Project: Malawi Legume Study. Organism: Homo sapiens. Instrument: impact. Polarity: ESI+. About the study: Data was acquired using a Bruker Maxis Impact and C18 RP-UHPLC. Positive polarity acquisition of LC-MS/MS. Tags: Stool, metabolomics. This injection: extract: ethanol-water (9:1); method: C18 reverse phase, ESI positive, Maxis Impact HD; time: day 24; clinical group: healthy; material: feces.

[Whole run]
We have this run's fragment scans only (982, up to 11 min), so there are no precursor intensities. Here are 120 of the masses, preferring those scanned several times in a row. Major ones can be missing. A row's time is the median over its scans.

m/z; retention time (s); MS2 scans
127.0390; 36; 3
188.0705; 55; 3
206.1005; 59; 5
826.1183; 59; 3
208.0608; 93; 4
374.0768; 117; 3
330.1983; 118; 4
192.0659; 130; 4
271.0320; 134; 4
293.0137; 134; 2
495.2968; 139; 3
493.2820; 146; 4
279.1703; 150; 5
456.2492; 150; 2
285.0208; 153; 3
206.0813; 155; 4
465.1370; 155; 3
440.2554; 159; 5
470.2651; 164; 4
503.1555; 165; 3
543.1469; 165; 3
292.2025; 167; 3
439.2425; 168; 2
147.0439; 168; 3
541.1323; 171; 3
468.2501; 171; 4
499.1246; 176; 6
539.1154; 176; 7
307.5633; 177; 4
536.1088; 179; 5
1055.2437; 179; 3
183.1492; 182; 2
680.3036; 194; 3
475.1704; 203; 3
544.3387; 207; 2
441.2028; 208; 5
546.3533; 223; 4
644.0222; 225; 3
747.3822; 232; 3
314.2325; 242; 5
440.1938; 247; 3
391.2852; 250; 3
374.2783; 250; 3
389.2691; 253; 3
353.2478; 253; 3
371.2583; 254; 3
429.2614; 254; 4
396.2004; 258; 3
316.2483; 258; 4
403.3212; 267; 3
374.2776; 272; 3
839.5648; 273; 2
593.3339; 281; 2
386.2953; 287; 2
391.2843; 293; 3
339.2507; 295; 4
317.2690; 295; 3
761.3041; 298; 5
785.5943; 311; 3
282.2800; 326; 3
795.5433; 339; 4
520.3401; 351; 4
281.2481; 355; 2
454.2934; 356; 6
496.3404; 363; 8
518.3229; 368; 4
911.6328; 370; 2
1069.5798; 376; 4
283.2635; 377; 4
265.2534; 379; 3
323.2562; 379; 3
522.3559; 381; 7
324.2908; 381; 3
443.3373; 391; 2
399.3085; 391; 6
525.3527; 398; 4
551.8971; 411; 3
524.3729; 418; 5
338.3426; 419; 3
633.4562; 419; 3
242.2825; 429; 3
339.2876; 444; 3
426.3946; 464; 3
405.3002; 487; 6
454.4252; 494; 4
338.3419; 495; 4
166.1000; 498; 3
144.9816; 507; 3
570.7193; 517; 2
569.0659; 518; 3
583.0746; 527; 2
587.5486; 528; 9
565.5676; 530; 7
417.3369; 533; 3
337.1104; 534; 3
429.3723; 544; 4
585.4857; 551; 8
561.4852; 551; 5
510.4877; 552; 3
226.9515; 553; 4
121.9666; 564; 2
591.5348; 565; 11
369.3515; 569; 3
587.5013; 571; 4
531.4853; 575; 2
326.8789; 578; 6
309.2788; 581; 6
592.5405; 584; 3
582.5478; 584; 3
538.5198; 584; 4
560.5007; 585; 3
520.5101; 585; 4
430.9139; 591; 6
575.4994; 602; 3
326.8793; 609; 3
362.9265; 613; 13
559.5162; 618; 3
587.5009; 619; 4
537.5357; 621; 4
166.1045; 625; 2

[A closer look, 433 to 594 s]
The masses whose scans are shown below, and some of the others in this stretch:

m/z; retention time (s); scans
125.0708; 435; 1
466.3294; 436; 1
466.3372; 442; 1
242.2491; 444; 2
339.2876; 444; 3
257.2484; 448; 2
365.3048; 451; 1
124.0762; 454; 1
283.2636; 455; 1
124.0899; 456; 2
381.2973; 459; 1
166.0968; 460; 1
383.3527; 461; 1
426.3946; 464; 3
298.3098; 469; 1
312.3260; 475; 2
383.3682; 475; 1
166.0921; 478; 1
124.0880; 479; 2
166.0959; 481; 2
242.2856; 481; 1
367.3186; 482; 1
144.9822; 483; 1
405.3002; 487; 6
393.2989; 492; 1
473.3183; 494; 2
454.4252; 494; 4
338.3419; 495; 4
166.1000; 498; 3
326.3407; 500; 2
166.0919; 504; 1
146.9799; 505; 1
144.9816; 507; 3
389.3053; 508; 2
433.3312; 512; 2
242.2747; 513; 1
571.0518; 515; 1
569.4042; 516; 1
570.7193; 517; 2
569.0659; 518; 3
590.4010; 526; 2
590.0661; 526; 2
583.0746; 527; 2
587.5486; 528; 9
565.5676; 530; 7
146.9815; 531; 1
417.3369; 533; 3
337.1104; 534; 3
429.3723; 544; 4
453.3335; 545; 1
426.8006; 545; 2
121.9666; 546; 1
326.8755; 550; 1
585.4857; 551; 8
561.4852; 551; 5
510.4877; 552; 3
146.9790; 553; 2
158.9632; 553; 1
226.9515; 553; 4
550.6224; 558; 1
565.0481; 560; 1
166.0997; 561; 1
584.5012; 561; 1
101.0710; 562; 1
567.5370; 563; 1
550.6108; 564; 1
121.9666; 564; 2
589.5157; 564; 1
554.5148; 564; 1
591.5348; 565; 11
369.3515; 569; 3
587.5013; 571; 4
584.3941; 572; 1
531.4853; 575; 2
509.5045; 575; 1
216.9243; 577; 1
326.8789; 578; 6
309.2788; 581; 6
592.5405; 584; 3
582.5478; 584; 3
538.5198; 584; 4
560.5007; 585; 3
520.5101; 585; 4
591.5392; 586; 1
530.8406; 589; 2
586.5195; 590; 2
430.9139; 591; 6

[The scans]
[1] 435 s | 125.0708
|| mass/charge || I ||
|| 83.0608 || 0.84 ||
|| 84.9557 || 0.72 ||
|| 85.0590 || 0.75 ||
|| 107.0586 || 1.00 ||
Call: Ion formula probably C6H9N2O+. May be an in-source fragment.

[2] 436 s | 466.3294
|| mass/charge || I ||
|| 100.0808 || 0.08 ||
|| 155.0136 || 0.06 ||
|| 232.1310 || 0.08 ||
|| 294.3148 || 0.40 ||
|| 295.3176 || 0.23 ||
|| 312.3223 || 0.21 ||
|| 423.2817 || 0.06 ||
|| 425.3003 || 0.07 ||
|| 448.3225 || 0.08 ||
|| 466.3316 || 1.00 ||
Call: A weak lead: LPE O-18:1, C23H48NO6P, [M+H]+.

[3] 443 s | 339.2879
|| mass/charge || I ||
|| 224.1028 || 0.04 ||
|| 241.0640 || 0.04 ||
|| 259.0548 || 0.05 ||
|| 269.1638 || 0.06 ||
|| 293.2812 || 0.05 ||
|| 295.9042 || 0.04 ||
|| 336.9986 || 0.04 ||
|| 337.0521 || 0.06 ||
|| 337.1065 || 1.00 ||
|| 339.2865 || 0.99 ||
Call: Ion formula probably C21H39O3+. This scan alone may not settle the call.

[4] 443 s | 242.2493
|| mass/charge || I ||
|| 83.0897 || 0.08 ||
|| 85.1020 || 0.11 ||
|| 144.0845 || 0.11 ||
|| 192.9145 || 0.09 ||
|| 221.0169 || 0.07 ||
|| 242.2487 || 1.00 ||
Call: Ion formula probably C15H32NO+. This scan alone may not settle the call.

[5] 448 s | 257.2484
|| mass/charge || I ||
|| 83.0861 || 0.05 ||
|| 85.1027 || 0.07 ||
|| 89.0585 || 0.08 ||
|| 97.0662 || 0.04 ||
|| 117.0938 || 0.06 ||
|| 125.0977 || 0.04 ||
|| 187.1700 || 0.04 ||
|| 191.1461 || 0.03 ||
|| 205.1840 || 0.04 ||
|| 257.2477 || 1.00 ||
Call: Composition C16H33O2+; not identified further.

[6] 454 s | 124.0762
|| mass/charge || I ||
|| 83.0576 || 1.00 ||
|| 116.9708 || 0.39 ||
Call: Ion formula probably C7H10NO+. This scan alone may not settle the call.

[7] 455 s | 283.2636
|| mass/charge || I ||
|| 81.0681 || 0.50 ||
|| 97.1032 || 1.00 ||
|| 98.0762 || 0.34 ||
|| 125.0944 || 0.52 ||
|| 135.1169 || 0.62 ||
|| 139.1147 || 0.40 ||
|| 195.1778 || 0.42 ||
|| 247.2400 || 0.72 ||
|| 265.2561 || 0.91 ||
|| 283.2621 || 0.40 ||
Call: Composition C18H35O2+; not identified further. Some main peaks are unassigned, so the spectrum may be mixed.

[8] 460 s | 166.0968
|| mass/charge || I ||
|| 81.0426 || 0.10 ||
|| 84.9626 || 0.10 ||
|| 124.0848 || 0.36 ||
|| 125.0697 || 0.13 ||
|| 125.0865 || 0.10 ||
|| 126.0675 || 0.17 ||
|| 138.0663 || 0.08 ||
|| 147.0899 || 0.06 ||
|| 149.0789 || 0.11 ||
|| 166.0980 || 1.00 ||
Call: Ion formula probably C8H12N3O+. This scan alone may not settle the call.

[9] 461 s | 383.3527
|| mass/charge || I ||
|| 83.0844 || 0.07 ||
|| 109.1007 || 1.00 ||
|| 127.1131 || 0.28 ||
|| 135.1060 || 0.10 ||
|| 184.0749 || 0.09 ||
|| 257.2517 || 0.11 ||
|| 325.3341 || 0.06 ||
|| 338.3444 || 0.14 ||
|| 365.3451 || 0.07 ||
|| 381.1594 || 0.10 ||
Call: Composition C24H47O3+; not identified further. This scan alone may not settle the call.
Peaks: 127.1131 = C8H15O+ | 109.1007 = C8H13+ | 83.0844 = C6H11+

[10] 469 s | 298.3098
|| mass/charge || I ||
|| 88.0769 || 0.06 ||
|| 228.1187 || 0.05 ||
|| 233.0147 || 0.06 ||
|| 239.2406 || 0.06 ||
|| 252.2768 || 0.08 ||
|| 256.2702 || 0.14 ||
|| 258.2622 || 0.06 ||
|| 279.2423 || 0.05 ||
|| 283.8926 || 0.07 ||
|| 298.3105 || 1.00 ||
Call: Ion formula probably C19H40NO+.

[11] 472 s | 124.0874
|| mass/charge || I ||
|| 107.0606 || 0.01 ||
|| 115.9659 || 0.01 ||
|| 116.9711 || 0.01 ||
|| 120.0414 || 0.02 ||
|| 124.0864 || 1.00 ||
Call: Ion formula probably C6H10N3+. This scan alone may not settle the call.

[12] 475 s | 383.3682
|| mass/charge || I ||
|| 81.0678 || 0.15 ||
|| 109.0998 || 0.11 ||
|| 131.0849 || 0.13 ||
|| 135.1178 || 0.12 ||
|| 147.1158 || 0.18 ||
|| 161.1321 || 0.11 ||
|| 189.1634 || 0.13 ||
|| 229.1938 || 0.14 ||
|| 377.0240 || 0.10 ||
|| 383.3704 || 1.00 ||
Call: Composition C28H47+; not identified further.

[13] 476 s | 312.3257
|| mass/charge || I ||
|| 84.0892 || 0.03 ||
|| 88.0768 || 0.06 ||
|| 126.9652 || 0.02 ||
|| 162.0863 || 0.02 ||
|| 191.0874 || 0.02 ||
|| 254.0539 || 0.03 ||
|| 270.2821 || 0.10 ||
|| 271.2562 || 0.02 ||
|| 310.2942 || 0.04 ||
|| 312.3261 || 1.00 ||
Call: Ion formula probably C20H42NO+.

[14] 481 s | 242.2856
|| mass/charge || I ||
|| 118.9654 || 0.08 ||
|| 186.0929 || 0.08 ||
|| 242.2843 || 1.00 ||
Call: Ion formula probably C16H36N+. This scan alone may not settle the call.

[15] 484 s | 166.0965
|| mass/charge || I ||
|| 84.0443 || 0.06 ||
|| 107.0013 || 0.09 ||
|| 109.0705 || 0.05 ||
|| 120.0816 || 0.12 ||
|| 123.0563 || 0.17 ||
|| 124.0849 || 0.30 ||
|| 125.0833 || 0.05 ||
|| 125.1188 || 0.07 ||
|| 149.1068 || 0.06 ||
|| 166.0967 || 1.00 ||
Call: Ion formula probably C8H12N3O+. This scan alone may not settle the call.

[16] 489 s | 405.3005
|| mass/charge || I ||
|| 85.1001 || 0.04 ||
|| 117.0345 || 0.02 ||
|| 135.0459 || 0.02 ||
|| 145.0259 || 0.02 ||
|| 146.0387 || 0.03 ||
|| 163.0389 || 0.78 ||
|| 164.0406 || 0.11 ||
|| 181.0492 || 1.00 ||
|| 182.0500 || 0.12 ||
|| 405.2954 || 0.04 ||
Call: Ion C25H41O4+, likely [M+H]+ of C25H40O4; structure open. This scan alone may not settle the call.
Chance of each structure for C25H40O4 [M+H]+: hexadecyl 3-(3,4-dihydroxyphenyl)prop-2-enoate, CCCCCCCCCCCCCCCCOC(=O)C=Cc1ccc(O)c(O)c1 (0.36) | 3-[3,4-di(octan-2-yloxy)phenyl]prop-2-enoic acid, CCCCCCC(C)Oc1ccc(C=CC(=O)O)cc1OC(C)CCCCCC (0.04) | not listed (0.60)
Peaks: 405.2954 = precursor | 181.0492 = C9H9O4+ | 163.0389 = C9H7O3+ | 85.1001 = C6H13+

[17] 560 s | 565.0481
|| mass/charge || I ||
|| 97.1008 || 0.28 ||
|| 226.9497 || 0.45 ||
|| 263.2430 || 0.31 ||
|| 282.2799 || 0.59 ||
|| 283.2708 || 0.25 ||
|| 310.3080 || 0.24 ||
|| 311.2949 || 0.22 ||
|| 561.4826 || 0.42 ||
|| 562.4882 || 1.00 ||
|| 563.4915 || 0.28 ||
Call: Low-mass fragments fit 97.1008 C7H13+.

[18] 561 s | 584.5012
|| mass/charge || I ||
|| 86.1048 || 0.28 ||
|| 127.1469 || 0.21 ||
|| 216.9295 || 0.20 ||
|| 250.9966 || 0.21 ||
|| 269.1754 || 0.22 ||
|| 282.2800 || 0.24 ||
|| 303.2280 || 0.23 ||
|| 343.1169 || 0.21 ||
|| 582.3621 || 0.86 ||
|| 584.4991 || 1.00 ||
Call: Composition C36H67NNaO3+; not identified further. Another ion of the same compound would help confirm this. Some main peaks are unassigned, so the spectrum may be mixed.

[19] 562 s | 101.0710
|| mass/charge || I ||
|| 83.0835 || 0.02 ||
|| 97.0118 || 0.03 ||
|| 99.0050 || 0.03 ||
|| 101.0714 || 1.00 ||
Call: Ion formula probably C4H9N2O+. This scan alone may not settle the call.

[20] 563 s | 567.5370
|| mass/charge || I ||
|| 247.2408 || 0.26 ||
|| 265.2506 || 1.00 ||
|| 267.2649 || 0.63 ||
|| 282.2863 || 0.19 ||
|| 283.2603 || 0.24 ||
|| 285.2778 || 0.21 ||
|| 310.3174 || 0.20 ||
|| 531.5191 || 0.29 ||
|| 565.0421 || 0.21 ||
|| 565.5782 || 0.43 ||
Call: Ion formula probably C36H71O4+.

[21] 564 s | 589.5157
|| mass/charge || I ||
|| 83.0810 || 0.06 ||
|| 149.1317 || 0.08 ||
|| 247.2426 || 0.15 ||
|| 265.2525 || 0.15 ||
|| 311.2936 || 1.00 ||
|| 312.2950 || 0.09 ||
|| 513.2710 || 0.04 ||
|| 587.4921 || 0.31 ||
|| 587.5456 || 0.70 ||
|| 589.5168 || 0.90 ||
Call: Ion C36H70NaO4+, likely [M+Na]+ of C36H70O4; structure open. This scan alone may not settle the call.
Peaks: 589.5168 = precursor | 311.2936 = C20H39O2+ | 247.2426 = C18H31+ | 149.1317 = C11H17+

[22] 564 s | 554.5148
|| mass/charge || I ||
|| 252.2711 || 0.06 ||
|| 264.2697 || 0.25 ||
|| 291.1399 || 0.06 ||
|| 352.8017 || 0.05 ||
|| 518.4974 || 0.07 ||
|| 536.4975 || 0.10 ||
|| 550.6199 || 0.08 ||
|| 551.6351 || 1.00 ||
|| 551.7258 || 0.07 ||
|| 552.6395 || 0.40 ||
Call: Composition C34H68NO4+; not identified further. This scan alone may not settle the call. Some main peaks are unassigned, so the spectrum may be mixed.

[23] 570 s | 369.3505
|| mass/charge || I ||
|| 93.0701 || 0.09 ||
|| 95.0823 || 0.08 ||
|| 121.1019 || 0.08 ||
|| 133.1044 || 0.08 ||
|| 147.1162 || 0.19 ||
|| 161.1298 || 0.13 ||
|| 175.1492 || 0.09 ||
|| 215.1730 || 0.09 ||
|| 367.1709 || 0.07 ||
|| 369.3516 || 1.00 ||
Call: Ion formula probably C27H45+.

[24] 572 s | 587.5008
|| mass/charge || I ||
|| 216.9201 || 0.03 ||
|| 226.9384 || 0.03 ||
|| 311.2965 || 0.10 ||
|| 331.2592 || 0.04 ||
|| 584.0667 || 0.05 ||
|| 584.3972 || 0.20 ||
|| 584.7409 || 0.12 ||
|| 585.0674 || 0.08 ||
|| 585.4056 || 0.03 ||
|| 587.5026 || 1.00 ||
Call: Ion formula probably C36H68NaO4+. This scan alone may not settle the call.

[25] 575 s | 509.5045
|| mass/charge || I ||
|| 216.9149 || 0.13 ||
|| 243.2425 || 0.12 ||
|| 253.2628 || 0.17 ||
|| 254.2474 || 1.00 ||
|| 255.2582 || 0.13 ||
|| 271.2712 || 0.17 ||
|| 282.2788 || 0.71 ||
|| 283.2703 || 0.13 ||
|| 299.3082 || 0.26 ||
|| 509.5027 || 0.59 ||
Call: Ion formula probably C32H65N2O2+.
Chance of each structure for C32H64N2O2 [M+H]+: N-[2-(tetradecanoylamino)ethyl]hexadecanamide, CCCCCCCCCCCCCCCC(=O)NCCNC(=O)CCCCCCCCCCCCC (0.14) | N-[4-(tetradecanoylamino)butyl]tetradecanamide, CCCCCCCCCCCCCC(=O)NCCCCNC(=O)CCCCCCCCCCCCC (0.04) | not listed (0.82)
Peaks: 509.5027 = precursor | 299.3082 = C18H39N2O+ | 282.2788 = C18H36NO+ | 254.2474 = C16H32NO+ | 253.2628 = C16H33N2+ | 243.2425 = C14H31N2O+

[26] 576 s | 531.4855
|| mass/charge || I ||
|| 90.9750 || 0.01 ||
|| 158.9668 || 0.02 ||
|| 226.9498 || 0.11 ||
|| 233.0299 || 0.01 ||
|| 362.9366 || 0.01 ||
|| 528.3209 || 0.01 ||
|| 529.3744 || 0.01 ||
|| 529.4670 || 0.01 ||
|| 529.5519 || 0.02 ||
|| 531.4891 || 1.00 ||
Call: Composition C32H64N2NaO2+; not identified further. Another ion of the same compound would help confirm this.

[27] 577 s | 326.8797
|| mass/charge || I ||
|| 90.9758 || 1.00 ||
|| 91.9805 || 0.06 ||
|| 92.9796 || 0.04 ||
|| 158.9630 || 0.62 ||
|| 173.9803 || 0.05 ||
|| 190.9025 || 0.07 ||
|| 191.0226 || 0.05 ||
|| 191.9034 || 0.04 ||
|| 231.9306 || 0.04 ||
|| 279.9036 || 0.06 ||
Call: Ion formula probably C5H2ClKN4NaO3S2+. Another ion of the same compound would help confirm this. Some main peaks are unassigned, so the spectrum may be mixed.

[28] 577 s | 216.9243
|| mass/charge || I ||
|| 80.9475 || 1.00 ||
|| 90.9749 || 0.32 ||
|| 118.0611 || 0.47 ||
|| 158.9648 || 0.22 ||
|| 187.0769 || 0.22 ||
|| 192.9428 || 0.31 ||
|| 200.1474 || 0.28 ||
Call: Probably not a sample metabolite as such: salt cluster ion, C2H2O4ClNa4+. This scan alone may not settle the call.

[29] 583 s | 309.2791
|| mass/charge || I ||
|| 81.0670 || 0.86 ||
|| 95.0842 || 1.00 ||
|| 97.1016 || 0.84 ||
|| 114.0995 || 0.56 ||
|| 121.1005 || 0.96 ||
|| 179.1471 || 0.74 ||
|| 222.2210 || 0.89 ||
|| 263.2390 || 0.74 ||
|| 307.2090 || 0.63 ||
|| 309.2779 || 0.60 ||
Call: Composition C20H37O2+; not identified further.

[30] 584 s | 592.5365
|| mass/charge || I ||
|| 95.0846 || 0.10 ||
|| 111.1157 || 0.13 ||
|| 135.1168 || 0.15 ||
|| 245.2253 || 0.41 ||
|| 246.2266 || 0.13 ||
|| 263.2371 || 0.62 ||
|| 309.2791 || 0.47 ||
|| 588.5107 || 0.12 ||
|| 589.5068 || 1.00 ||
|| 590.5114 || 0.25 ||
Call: Low-mass fragments fit 135.1168 C10H15+, 111.1157 C8H15+.

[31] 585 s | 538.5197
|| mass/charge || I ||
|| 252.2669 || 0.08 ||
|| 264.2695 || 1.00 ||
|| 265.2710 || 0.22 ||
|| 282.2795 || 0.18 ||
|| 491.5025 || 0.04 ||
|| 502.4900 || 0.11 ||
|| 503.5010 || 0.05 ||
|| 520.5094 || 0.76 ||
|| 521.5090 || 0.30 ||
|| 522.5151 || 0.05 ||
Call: Lipid: Cer 18:1;O2/16:0 (C34H67NO3, [M+H]+). Double-bond positions are not determined.
Peaks: 520.5094 = C34H66NO2+ loss of H2O | 282.2795 = C18H36NO+ | 264.2695 = C18H34N+ | 252.2669 = C17H34N+

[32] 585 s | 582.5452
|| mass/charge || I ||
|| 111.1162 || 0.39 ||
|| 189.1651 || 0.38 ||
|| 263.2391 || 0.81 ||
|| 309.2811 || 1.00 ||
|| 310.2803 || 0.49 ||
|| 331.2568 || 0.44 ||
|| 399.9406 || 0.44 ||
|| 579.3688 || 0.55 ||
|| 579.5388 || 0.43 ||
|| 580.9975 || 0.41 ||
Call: Ion formula probably C36H72NO4+. Some main peaks are unassigned, so the spectrum may be mixed.

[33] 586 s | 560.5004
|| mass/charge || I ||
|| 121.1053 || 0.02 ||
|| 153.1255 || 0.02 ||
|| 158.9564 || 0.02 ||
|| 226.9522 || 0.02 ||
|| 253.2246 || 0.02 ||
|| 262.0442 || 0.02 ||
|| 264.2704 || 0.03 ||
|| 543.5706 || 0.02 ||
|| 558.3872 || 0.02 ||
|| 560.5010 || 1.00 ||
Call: Appears at about the same time as scan 31, and the two masses fit one molecule, C34H67NO3, as [M+H]+ there and [M+Na]+ here. Going by this scan only: Ion formula probably C36H66NO3+. This scan alone may not settle the call.

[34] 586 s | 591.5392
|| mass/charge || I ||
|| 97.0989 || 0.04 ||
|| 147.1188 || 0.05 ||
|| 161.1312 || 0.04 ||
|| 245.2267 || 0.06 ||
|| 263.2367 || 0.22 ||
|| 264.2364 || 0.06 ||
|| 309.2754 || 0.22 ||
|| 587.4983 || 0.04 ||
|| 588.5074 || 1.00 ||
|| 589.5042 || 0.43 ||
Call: Ion formula probably C38H71O4+. This scan alone may not settle the call.

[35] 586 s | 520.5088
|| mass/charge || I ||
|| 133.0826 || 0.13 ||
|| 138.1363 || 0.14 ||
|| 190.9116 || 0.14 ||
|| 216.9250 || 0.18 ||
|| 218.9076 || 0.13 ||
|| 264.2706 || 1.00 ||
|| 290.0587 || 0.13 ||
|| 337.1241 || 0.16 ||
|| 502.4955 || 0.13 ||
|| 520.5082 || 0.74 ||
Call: Elutes with scan 31, and the two masses fit one molecule, C34H67NO3, as [M+H]+ there and [M+H-H2O]+ here. The ion is then C34H66NO2+.

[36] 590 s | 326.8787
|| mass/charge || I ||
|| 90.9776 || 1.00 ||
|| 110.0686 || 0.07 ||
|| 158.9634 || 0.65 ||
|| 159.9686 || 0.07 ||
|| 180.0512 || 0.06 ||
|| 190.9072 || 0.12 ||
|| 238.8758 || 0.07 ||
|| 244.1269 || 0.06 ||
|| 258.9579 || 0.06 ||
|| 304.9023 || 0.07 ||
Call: Reads as inorganic or metal-containing ion.

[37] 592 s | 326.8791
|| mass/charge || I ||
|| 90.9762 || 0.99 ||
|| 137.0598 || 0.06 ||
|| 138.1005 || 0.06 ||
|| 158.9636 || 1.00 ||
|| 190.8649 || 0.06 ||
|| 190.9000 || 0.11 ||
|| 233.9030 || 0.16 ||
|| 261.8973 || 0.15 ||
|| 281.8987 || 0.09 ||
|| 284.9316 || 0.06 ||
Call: Probably not a sample metabolite as such: salt cluster ion, C2H4O4Cl2F3Na3K+. This scan alone may not settle the call.

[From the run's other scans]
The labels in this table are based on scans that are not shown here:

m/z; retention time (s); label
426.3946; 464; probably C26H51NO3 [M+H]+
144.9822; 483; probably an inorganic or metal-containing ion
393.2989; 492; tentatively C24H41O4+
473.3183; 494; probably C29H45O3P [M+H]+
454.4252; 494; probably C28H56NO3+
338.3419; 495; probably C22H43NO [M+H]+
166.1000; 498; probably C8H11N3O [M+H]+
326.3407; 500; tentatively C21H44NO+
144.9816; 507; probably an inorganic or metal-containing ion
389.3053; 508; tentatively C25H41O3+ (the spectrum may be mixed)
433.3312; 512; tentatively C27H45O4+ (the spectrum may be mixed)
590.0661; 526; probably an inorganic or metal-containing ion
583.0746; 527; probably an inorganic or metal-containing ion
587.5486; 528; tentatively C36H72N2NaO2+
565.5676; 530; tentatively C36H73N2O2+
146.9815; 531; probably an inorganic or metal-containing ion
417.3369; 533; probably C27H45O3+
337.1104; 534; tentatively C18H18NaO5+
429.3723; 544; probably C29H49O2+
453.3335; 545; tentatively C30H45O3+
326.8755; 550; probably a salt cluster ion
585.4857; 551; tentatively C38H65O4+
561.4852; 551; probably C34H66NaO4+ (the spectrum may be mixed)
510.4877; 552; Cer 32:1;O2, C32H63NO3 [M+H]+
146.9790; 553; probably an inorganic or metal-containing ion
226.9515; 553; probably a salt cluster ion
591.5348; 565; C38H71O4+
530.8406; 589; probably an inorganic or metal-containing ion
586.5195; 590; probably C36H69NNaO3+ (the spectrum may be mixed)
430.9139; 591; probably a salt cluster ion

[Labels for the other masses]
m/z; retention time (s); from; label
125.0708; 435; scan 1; tentatively C6H9N2O+
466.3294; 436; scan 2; tentatively LPE O-18:1, C23H48NO6P [M+H]+
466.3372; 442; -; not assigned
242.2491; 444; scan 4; tentatively C15H32NO+
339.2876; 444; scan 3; tentatively C21H39O3+
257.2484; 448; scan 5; probably C16H33O2+
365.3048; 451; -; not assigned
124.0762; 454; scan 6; tentatively C7H10NO+
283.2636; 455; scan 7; probably C18H35O2+ (the spectrum may be mixed)
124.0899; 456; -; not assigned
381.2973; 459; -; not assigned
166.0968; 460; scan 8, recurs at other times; tentatively C8H12N3O+ (perhaps background, or a peak's tail)
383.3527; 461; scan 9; probably C24H47O3+
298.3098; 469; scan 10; tentatively C19H40NO+
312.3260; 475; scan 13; tentatively C20H42NO+
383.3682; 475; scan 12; probably C28H47+
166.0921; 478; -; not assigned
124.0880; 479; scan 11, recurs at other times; tentatively C6H10N3+ (perhaps background, or a peak's tail)
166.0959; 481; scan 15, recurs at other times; tentatively C8H12N3O+ (perhaps background, or a peak's tail)
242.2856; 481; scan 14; tentatively C16H36N+
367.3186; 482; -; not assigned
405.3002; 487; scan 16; probably C25H40O4 [M+H]+
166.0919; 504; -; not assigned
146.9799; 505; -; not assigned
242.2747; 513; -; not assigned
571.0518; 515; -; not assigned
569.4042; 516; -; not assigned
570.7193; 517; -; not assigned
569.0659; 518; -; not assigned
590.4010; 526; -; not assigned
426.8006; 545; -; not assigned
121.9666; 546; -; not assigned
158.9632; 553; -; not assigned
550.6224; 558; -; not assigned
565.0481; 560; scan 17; not assigned
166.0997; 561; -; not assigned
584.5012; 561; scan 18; probably C36H67NNaO3+ (the spectrum may be mixed)
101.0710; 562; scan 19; tentatively C4H9N2O+
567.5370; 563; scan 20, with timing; probably [M+H]+ of the molecule that gives 589.5157 (C36H70O4)
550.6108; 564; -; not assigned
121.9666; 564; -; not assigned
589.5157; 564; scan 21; probably C36H70O4 [M+Na]+
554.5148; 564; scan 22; probably C34H68NO4+ (the spectrum may be mixed)
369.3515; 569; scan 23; tentatively C27H45+
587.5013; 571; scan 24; tentatively C36H68NaO4+
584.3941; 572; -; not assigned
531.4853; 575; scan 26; probably C32H64N2NaO2+
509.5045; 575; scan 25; tentatively C32H65N2O2+
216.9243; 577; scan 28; probably a salt cluster ion
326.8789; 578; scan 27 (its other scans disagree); tentatively C5H2ClKN4NaO3S2+ (the spectrum may be mixed)
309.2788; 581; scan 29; probably C20H37O2+
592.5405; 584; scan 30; not assigned
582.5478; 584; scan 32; tentatively C36H72NO4+ (the spectrum may be mixed)
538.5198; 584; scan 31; Cer 18:1;O2/16:0, C34H67NO3 [M+H]+
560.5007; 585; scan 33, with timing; tentatively C36H66NO3+, though it may just be [M+Na]+ of the molecule that gives 538.5198 (Cer 18:1;O2/16:0)
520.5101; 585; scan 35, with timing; probably [M+H-H2O]+ of the molecule that gives 538.5198 (Cer 18:1;O2/16:0)
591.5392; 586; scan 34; tentatively C38H71O4+

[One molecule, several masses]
- At 564 s, 2 masses probably come from one molecule, C36H70O4: 589.5157 [M+Na]+ and 567.5370 [M+H]+.
- At 584 s, 2 masses probably come from one molecule, Cer 18:1;O2/16:0 (C34H67NO3): 538.5198 [M+H]+ and 520.5101 [M+H-H2O]+.